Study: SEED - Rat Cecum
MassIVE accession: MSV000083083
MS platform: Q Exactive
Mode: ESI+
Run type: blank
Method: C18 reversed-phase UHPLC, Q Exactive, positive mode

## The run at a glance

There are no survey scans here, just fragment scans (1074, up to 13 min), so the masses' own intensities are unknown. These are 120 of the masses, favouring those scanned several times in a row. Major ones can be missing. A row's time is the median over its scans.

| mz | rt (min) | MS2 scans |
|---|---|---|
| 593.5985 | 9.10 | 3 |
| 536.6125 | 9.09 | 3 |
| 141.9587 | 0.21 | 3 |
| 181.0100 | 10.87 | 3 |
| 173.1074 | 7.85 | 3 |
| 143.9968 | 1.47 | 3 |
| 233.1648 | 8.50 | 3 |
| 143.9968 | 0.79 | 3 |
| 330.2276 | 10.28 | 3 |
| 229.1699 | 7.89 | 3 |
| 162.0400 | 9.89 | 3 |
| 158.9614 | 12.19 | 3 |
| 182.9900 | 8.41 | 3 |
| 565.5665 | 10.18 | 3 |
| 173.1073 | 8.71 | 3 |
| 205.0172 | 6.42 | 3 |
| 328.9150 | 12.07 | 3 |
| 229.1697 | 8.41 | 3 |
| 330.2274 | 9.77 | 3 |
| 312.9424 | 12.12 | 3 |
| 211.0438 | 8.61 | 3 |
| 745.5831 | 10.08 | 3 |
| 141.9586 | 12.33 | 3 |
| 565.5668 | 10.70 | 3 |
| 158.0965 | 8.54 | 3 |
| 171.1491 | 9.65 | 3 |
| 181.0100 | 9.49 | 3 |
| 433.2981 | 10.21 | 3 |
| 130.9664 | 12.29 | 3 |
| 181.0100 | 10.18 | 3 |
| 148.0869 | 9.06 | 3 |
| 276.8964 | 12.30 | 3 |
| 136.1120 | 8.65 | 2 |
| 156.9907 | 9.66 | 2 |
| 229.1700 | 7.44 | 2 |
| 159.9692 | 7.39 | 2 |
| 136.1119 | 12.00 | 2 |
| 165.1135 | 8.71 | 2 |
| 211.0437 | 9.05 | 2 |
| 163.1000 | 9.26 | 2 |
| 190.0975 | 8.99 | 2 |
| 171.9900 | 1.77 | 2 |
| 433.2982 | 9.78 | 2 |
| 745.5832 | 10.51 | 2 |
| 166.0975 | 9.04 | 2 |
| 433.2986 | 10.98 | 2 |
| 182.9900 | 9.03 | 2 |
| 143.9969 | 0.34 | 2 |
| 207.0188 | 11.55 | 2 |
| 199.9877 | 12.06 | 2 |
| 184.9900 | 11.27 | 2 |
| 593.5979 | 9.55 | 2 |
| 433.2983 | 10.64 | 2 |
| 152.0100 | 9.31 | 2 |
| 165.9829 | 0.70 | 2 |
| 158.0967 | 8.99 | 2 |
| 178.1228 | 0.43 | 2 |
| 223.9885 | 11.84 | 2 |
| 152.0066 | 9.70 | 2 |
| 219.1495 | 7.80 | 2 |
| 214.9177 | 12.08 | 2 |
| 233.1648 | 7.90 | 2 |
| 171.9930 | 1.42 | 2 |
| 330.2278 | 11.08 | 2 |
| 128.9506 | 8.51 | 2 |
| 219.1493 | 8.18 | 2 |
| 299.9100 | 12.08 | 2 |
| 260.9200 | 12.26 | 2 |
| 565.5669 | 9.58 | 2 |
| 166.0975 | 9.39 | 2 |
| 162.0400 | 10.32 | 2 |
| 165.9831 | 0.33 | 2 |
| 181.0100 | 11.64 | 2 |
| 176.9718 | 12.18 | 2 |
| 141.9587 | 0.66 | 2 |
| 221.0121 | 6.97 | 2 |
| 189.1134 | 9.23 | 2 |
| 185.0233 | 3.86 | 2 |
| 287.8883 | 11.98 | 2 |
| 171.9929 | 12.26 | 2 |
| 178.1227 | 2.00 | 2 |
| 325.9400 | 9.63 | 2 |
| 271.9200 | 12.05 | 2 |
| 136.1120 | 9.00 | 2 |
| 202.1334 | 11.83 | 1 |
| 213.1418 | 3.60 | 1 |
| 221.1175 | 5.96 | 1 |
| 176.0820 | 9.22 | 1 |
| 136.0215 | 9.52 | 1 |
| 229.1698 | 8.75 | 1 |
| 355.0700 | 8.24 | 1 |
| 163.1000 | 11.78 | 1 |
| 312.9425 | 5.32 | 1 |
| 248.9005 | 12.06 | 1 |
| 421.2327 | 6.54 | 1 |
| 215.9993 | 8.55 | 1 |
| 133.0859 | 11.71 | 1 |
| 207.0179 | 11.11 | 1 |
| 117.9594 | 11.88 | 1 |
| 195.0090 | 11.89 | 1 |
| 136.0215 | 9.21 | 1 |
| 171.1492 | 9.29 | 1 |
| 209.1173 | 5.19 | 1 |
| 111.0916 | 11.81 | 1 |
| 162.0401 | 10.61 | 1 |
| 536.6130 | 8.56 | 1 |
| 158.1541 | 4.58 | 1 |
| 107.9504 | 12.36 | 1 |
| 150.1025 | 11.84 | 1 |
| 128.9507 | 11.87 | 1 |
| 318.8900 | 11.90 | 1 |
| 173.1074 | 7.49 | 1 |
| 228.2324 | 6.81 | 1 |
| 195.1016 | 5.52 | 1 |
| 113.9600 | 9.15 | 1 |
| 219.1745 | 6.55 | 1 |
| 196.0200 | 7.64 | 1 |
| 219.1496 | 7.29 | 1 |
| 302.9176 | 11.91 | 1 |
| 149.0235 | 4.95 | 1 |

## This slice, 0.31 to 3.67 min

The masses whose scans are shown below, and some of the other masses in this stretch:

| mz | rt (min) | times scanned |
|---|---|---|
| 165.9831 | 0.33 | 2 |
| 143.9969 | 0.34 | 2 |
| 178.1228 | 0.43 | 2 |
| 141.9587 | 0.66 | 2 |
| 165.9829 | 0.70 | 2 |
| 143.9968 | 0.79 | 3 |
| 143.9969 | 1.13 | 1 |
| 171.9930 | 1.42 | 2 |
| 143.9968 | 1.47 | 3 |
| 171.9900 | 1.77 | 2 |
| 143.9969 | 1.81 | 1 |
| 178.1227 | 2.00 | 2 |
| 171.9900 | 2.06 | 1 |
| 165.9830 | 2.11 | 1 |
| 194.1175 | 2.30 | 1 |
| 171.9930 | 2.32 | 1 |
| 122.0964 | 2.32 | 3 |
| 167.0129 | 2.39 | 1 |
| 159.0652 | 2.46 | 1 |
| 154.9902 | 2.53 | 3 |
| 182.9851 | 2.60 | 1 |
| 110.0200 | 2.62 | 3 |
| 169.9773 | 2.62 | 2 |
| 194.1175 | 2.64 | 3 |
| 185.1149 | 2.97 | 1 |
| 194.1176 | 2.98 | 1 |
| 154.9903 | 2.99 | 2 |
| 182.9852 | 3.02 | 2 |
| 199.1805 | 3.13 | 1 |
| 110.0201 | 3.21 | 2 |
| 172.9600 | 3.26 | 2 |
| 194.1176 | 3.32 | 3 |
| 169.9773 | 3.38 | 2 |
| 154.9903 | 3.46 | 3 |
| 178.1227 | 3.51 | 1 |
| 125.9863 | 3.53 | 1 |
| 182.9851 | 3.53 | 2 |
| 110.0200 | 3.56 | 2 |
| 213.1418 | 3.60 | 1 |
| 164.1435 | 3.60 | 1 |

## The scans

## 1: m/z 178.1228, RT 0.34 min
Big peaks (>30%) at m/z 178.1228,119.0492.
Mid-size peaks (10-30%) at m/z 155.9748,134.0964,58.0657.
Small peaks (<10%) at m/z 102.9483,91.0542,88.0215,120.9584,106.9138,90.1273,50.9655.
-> Composition C11H16NO+; not identified further.
Structure candidates for C11H16NO [M]+, most likely first:
  trimethyl(phenacyl)azanium, C[N+](C)(C)CC(=O)c1ccccc1 (23%)
  (3-formylphenyl)methyl-trimethylazanium, C[N+](C)(C)Cc1cccc(C=O)c1 (18%)
  (2-formylphenyl)methyl-trimethylazanium, C[N+](C)(C)Cc1ccccc1C=O (17%)
  (4-formylphenyl)methyl-trimethylazanium, C[N+](C)(C)Cc1ccc(C=O)cc1 (4%)
  none of these (38%)
Assigned peaks:
  58.0657 C3H8N+
  91.0542 C7H7+ loss of C4H9NO
  119.0492 C8H7O+ loss of C3H9N
  134.0964 C9H12N+ loss of C2H4O
  178.1228 precursor

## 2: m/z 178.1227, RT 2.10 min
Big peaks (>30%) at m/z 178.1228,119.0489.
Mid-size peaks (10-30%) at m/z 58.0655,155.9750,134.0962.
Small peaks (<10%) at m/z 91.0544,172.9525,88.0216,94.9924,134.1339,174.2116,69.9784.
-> Composition C11H16NO+; not identified further.
Structure candidates for C11H16NO [M]+, most likely first:
  (3-formylphenyl)methyl-trimethylazanium, C[N+](C)(C)Cc1cccc(C=O)c1 (17%)
  (2-formylphenyl)methyl-trimethylazanium, C[N+](C)(C)Cc1ccccc1C=O (17%)
  trimethyl(phenacyl)azanium, C[N+](C)(C)CC(=O)c1ccccc1 (16%)
  (4-formylphenyl)methyl-trimethylazanium, C[N+](C)(C)Cc1ccc(C=O)cc1 (4%)
  none of these (46%)
Assigned peaks:
  58.0655 C3H8N+
  91.0544 C7H7+ loss of C4H9NO
  119.0489 C8H7O+ loss of C3H9N
  134.0962 C9H12N+ loss of C2H4O
  178.1228 precursor

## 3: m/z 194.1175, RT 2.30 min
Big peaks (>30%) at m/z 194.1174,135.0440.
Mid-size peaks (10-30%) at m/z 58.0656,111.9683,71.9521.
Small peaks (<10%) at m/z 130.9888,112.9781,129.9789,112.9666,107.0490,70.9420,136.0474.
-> C11H16NO2+; most likely C11H16NO2 as [M]+. No structure assigned.
Structure candidates for C11H16NO2 [M]+, most likely first:
  (4-carboxyphenyl)methyl-trimethylazanium, C[N+](C)(C)Cc1ccc(C(=O)O)cc1 (48%)
  (3-carboxyphenyl)methyl-trimethylazanium, C[N+](C)(C)Cc1cccc(C(=O)O)c1 (3%)
  none of these (49%)
Assigned peaks:
  58.0656 C3H8N+
  107.0490 C7H7O+ loss of C4H9NO
  135.0440 C8H7O2+ loss of C3H9N
  194.1174 precursor

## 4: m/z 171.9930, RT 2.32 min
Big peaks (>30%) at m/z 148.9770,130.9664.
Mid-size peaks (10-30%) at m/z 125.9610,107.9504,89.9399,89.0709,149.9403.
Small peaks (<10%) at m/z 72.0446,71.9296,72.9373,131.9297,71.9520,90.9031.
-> Reads as inorganic or metal-containing ion.

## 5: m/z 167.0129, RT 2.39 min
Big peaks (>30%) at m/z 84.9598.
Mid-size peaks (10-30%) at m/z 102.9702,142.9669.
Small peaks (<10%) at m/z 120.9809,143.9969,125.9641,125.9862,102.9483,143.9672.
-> Reads as inorganic or metal-containing ion.

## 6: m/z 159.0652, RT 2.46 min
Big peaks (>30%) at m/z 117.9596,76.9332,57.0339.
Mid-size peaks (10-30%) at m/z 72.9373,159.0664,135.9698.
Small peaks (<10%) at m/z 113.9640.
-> Ion formula probably C7H11O4+. A better scan would help confirm this.

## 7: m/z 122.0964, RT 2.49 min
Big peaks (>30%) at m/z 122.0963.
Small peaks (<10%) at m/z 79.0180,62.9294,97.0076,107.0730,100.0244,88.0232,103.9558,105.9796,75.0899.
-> Ion formula probably C8H12N+.

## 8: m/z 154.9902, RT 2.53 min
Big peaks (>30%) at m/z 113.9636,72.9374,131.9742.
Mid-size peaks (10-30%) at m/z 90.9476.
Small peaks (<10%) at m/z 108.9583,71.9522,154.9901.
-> Reads as inorganic or metal-containing ion.

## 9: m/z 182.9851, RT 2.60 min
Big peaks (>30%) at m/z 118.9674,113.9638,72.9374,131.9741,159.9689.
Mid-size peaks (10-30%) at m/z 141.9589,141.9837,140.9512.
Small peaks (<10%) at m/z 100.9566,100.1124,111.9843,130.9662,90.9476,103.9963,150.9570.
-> Reads as inorganic or metal-containing ion.

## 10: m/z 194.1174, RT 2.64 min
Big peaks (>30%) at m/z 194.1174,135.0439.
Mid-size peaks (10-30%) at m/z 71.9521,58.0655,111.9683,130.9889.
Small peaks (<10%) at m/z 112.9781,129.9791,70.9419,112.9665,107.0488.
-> C11H16NO2+; most likely C11H16NO2 as [M]+. No structure assigned.
Structure candidates for C11H16NO2 [M]+, most likely first:
  (4-carboxyphenyl)methyl-trimethylazanium, C[N+](C)(C)Cc1ccc(C(=O)O)cc1 (48%)
  (3-carboxyphenyl)methyl-trimethylazanium, C[N+](C)(C)Cc1cccc(C(=O)O)c1 (3%)
  none of these (49%)
Assigned peaks:
  58.0655 C3H8N+
  135.0439 C8H7O2+ loss of C3H9N
  194.1174 precursor

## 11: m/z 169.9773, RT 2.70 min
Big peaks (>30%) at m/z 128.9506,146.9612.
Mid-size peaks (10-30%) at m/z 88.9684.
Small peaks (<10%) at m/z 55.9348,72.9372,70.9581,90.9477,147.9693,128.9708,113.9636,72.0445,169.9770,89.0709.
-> Reads as inorganic or metal-containing ion.

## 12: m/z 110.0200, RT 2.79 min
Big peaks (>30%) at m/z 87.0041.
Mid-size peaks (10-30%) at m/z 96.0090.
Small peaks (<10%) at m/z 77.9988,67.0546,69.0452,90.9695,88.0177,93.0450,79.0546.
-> Reads as inorganic or metal-containing ion. A better scan would help confirm this.

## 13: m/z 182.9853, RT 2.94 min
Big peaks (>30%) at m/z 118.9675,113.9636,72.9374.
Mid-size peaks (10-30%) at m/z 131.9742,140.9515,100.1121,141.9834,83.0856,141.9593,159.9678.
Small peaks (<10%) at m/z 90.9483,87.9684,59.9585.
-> Reads as inorganic or metal-containing ion.

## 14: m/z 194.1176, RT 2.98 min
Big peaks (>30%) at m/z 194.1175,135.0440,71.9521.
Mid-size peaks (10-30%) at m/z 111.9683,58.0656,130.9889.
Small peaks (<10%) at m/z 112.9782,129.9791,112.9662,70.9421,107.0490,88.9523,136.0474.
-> C11H16NO2+; most likely C11H16NO2 as [M]+. No structure assigned.

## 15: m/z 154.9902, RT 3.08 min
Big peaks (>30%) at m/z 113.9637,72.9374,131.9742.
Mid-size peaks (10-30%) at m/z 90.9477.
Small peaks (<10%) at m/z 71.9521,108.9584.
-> Reads as inorganic or metal-containing ion.

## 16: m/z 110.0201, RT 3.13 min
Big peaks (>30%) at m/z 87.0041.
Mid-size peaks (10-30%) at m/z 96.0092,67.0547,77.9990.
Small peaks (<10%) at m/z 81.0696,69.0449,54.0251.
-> Reads as inorganic or metal-containing ion. A better scan would help confirm this.

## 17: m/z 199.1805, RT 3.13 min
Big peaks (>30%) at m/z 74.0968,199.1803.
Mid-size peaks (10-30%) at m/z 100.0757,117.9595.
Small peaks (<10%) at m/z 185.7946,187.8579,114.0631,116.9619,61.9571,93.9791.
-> C11H23N2O+; most likely C11H22N2O as [M+H]+. No structure assigned. A better scan would help confirm this.
Structure candidates for C11H22N2O [M+H]+, most likely first:
  3-cyclohexyl-1,1-diethylurea, CCN(CC)C(=O)NC1CCCCC1 (28%)
  none of these (72%)
Assigned peaks:
  74.0968 C4H12N+
  100.0757 C5H10NO+ loss of C6H13N
  199.1803 precursor

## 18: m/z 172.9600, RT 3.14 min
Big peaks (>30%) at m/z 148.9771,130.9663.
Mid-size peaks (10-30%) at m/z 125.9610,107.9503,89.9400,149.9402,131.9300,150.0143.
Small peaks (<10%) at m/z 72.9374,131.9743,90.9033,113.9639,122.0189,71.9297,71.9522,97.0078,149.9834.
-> Reads as inorganic or metal-containing ion.

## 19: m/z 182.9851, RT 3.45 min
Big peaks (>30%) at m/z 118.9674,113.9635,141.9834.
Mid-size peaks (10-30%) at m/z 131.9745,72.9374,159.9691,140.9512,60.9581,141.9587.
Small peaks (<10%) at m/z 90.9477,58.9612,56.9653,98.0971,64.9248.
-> Reads as inorganic or metal-containing ion.

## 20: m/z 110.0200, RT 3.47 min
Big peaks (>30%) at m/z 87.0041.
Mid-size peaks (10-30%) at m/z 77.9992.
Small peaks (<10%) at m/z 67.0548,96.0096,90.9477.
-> Reads as inorganic or metal-containing ion. A better scan would help confirm this.

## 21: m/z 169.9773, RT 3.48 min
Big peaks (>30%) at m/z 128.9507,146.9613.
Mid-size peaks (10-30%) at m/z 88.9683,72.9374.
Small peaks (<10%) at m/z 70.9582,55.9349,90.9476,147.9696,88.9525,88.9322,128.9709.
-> Reads as inorganic or metal-containing ion.

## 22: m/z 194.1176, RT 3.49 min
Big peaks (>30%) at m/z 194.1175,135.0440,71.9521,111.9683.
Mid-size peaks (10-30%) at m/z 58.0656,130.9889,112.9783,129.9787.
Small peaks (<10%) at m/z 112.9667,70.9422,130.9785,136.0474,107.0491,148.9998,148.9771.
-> C11H16NO2+; most likely C11H16NO2 as [M]+. No structure assigned.

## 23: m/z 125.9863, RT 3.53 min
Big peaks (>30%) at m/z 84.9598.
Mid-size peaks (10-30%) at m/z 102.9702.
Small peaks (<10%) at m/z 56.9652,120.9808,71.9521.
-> Probably not a sample metabolite as such: calcium adduct ion, CaC3H4NO2+.

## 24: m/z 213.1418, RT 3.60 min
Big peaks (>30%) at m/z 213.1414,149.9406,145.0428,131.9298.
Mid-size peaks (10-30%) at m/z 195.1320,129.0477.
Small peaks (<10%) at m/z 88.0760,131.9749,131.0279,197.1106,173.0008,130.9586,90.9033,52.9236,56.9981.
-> Reads as inorganic or metal-containing ion. A better scan would help confirm this.

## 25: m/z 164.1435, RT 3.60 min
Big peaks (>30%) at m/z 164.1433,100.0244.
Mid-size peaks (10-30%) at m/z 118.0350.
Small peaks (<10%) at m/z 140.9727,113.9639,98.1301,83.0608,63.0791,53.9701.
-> Ion formula probably C11H18N+. A better scan would help confirm this.

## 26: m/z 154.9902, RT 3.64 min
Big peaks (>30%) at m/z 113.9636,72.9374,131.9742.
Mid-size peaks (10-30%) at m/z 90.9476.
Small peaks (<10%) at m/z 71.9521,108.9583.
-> Reads as inorganic or metal-containing ion.

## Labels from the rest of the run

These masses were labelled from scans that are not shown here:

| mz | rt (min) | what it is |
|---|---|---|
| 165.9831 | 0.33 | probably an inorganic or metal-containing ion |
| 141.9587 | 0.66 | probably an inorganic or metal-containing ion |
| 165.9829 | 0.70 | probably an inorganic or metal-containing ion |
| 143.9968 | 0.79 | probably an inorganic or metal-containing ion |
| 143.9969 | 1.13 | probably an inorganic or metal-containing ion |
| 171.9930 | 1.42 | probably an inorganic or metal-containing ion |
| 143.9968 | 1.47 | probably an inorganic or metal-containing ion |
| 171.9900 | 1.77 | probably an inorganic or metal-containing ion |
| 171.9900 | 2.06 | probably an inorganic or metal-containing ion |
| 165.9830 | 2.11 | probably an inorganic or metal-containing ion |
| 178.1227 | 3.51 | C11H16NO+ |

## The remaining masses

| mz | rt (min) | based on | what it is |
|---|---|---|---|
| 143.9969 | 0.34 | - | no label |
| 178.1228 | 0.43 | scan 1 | C11H16NO+ |
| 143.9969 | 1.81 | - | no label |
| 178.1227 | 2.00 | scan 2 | C11H16NO+ |
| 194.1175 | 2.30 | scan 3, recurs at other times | probably C11H16NO2 [M]+ (perhaps background, or a peak's tail) |
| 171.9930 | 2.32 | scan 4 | probably an inorganic or metal-containing ion |
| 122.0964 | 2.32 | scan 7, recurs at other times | tentatively C8H12N+ (perhaps background, or a peak's tail) |
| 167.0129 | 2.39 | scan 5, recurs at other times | probably an inorganic or metal-containing ion (perhaps background, or a peak's tail) |
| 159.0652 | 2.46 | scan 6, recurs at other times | tentatively C7H11O4+ (perhaps background, or a peak's tail) |
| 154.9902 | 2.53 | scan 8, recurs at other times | probably an inorganic or metal-containing ion (perhaps background, or a peak's tail) |
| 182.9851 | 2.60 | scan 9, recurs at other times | probably an inorganic or metal-containing ion (perhaps background, or a peak's tail) |
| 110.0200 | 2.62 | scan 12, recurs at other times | probably an inorganic or metal-containing ion (perhaps background, or a peak's tail) |
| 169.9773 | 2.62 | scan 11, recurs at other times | probably an inorganic or metal-containing ion (perhaps background, or a peak's tail) |
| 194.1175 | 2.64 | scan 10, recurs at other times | probably C11H16NO2 [M]+ (perhaps background, or a peak's tail) |
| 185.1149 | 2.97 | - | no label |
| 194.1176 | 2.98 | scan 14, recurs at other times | probably C11H16NO2 [M]+ (perhaps background, or a peak's tail) |
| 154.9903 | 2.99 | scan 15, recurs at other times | probably an inorganic or metal-containing ion (perhaps background, or a peak's tail) |
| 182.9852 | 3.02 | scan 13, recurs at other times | probably an inorganic or metal-containing ion (perhaps background, or a peak's tail) |
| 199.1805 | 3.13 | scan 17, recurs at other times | probably C11H22N2O [M+H]+ (perhaps background, or a peak's tail) |
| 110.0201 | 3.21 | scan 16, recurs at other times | probably an inorganic or metal-containing ion (perhaps background, or a peak's tail) |
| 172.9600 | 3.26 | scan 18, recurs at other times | probably an inorganic or metal-containing ion (perhaps background, or a peak's tail) |
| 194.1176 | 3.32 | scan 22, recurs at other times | probably C11H16NO2 [M]+ (perhaps background, or a peak's tail) |
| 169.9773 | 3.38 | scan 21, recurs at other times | probably an inorganic or metal-containing ion (perhaps background, or a peak's tail) |
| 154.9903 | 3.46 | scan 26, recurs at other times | probably an inorganic or metal-containing ion (perhaps background, or a peak's tail) |
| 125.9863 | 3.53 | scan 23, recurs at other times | probably a calcium adduct ion (perhaps background, or a peak's tail) |
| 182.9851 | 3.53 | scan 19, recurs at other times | probably an inorganic or metal-containing ion (perhaps background, or a peak's tail) |
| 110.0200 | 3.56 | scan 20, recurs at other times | probably an inorganic or metal-containing ion (perhaps background, or a peak's tail) |
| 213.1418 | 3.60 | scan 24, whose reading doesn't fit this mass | no label |
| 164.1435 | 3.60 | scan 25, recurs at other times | tentatively C11H18N+ (perhaps background, or a peak's tail) |